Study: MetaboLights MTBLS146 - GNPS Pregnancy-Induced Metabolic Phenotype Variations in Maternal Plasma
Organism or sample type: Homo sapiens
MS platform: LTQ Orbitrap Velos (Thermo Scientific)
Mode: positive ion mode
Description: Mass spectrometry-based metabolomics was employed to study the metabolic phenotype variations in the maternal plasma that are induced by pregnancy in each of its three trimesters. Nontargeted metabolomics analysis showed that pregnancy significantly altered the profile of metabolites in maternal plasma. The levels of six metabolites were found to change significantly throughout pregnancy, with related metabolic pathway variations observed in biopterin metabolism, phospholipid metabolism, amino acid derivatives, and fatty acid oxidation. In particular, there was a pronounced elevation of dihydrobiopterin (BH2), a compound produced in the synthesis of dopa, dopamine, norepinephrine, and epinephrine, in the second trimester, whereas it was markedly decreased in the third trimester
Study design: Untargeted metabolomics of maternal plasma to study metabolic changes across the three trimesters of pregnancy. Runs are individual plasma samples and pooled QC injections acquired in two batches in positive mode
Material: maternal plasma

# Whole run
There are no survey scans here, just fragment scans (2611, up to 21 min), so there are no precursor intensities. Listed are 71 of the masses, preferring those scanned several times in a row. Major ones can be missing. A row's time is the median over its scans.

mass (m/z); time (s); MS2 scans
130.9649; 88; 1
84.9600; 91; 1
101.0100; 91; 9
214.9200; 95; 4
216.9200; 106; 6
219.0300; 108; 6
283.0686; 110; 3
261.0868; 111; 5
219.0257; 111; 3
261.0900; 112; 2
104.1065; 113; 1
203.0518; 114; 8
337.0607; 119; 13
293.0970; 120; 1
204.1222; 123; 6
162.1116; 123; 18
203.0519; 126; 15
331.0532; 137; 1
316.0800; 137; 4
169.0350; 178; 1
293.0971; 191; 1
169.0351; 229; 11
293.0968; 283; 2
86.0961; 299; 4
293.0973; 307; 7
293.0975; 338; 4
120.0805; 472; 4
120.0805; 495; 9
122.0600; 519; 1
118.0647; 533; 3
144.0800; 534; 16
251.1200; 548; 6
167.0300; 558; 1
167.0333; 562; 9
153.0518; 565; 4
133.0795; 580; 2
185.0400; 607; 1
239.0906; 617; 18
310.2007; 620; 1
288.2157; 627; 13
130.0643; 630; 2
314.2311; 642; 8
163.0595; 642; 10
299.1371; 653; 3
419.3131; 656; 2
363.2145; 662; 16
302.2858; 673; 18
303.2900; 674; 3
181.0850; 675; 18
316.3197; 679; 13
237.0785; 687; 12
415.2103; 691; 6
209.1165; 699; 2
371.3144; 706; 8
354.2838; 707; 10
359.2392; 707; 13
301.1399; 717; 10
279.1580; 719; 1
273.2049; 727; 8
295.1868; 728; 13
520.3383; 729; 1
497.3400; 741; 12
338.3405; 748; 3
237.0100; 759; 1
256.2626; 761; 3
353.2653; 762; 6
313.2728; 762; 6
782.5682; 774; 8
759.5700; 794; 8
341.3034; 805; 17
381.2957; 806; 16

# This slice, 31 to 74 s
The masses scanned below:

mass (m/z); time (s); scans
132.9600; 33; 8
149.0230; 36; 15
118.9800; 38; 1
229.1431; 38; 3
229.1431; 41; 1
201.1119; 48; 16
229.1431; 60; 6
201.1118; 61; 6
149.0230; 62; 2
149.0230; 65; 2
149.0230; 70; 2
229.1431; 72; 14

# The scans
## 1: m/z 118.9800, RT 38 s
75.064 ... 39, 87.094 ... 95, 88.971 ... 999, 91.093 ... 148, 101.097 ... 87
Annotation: Likely inorganic or metal-containing ion. This scan alone may not settle the call.

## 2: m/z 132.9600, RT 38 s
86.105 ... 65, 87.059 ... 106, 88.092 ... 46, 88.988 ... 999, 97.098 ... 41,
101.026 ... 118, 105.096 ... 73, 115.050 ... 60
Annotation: Likely inorganic or metal-containing ion. This scan alone may not settle the call.

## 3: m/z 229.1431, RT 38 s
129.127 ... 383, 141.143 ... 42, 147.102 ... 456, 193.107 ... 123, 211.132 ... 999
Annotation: Tentative composition C12H21O4+. This scan alone may not settle the call.
Peak formulas, by exact mass: 211.132 C12H19O3+ (H2O lost) | 147.102 C7H15O3+ (C5H6O lost) | 129.127 C8H17O+

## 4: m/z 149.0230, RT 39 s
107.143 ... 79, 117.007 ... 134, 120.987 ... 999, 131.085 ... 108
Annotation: Tentative composition C8H5O3+. This scan alone may not settle the call. Much of the strong signal is not assigned to this ion.

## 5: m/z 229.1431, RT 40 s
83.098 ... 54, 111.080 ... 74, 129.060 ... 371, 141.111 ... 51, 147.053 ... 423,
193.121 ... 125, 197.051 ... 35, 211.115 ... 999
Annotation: Composition C12H21O4+; not identified further. This scan alone may not settle the call. Much of the strong signal is not assigned to this ion.

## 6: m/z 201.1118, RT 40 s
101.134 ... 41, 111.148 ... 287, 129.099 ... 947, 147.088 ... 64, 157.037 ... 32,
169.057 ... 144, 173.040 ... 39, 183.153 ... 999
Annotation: Tentative composition C10H17O4+. This scan alone may not settle the call. Much of the strong signal is not assigned to this ion.

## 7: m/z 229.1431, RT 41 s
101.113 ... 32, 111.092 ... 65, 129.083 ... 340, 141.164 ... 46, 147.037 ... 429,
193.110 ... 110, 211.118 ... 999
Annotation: Tentative composition C12H21O4+. This scan alone may not settle the call. Much of the strong signal is not assigned to this ion.

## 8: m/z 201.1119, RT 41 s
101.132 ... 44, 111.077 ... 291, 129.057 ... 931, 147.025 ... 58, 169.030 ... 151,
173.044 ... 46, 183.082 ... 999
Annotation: Tentative composition C10H17O4+. This scan alone may not settle the call. Much of the strong signal is not assigned to this ion.

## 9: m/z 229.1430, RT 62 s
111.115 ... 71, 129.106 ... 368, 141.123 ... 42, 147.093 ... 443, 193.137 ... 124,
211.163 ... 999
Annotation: Tentative composition C12H21O4+. This scan alone may not settle the call. Much of the strong signal is not assigned to this ion.

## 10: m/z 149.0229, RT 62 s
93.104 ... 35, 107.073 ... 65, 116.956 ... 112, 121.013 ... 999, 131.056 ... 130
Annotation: Tentative composition C8H5O3+. This scan alone may not settle the call. Much of the strong signal is not assigned to this ion.

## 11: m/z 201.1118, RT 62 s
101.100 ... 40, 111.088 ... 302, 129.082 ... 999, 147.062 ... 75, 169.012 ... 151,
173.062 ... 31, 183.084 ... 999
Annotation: Tentative composition C10H17O4+. This scan alone may not settle the call. Much of the strong signal is not assigned to this ion.

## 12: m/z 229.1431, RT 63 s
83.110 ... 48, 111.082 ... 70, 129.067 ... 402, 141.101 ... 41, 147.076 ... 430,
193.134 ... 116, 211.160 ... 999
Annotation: Tentative composition C12H21O4+. This scan alone may not settle the call. Much of the strong signal is not assigned to this ion.

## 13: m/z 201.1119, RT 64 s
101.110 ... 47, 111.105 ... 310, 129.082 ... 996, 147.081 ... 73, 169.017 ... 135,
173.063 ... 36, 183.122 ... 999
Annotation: Tentative composition C10H17O4+. This scan alone may not settle the call. Much of the strong signal is not assigned to this ion.

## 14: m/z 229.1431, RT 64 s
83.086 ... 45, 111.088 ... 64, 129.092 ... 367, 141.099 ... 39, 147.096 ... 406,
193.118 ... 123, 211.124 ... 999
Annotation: Tentative composition C12H21O4+. This scan alone may not settle the call. Much of the strong signal is not assigned to this ion.

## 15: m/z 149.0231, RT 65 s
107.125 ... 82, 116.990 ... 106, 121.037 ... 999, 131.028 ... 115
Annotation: Tentative composition C8H5O3+. This scan alone may not settle the call. Much of the strong signal is not assigned to this ion.

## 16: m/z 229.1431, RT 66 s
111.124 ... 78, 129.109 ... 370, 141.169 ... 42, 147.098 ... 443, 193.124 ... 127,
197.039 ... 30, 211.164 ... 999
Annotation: Composition C12H21O4+; not identified further. This scan alone may not settle the call. Much of the strong signal is not assigned to this ion.

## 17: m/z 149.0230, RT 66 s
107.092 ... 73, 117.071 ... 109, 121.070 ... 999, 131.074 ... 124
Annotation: Tentative composition C8H5O3+. This scan alone may not settle the call. Much of the strong signal is not assigned to this ion.

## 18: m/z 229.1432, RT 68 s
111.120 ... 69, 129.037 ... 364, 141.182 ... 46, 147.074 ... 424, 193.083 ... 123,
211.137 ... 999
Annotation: Tentative composition C12H21O4+. This scan alone may not settle the call. Much of the strong signal is not assigned to this ion.

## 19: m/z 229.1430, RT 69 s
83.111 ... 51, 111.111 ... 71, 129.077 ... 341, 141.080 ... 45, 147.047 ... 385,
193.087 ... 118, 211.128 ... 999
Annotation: Tentative composition C12H21O4+. This scan alone may not settle the call. Much of the strong signal is not assigned to this ion.

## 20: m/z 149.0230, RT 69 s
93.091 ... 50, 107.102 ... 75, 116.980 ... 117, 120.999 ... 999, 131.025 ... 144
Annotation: Tentative composition C8H5O3+. This scan alone may not settle the call. Much of the strong signal is not assigned to this ion.

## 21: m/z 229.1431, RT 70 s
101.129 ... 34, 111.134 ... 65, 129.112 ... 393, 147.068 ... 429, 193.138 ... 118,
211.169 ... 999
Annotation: Tentative composition C12H21O4+. This scan alone may not settle the call. Much of the strong signal is not assigned to this ion.

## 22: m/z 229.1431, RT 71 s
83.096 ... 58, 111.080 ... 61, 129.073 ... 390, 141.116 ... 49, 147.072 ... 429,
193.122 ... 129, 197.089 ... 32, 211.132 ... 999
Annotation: Tentative composition C12H21O4+.
Peak formulas, by exact mass: 211.132 C12H19O3+ (H2O lost) | 193.122 C12H17O2+ (2 H2O lost) | 111.080 C7H11O+

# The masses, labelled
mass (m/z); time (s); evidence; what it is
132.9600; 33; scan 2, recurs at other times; probably an inorganic or metal-containing ion (perhaps background, or a peak's tail)
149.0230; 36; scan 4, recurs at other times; tentatively C8H5O3+ (the spectrum may be mixed) (perhaps background, or a peak's tail)
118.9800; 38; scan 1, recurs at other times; probably an inorganic or metal-containing ion (perhaps background, or a peak's tail)
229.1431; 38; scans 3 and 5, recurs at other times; tentatively C12H21O4+ (perhaps background, or a peak's tail)
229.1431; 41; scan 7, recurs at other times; tentatively C12H21O4+ (the spectrum may be mixed) (perhaps background, or a peak's tail)
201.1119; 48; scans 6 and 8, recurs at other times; tentatively C10H17O4+ (the spectrum may be mixed) (perhaps background, or a peak's tail)
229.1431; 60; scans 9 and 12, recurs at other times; tentatively C12H21O4+ (the spectrum may be mixed) (perhaps background, or a peak's tail)
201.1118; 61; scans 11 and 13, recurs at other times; tentatively C10H17O4+ (the spectrum may be mixed) (perhaps background, or a peak's tail)
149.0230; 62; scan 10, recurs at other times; tentatively C8H5O3+ (the spectrum may be mixed) (perhaps background, or a peak's tail)
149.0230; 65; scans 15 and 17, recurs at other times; tentatively C8H5O3+ (the spectrum may be mixed) (perhaps background, or a peak's tail)
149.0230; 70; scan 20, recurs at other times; tentatively C8H5O3+ (the spectrum may be mixed) (perhaps background, or a peak's tail)
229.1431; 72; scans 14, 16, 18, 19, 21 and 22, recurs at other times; tentatively C12H21O4+ (the spectrum may be mixed) (perhaps background, or a peak's tail)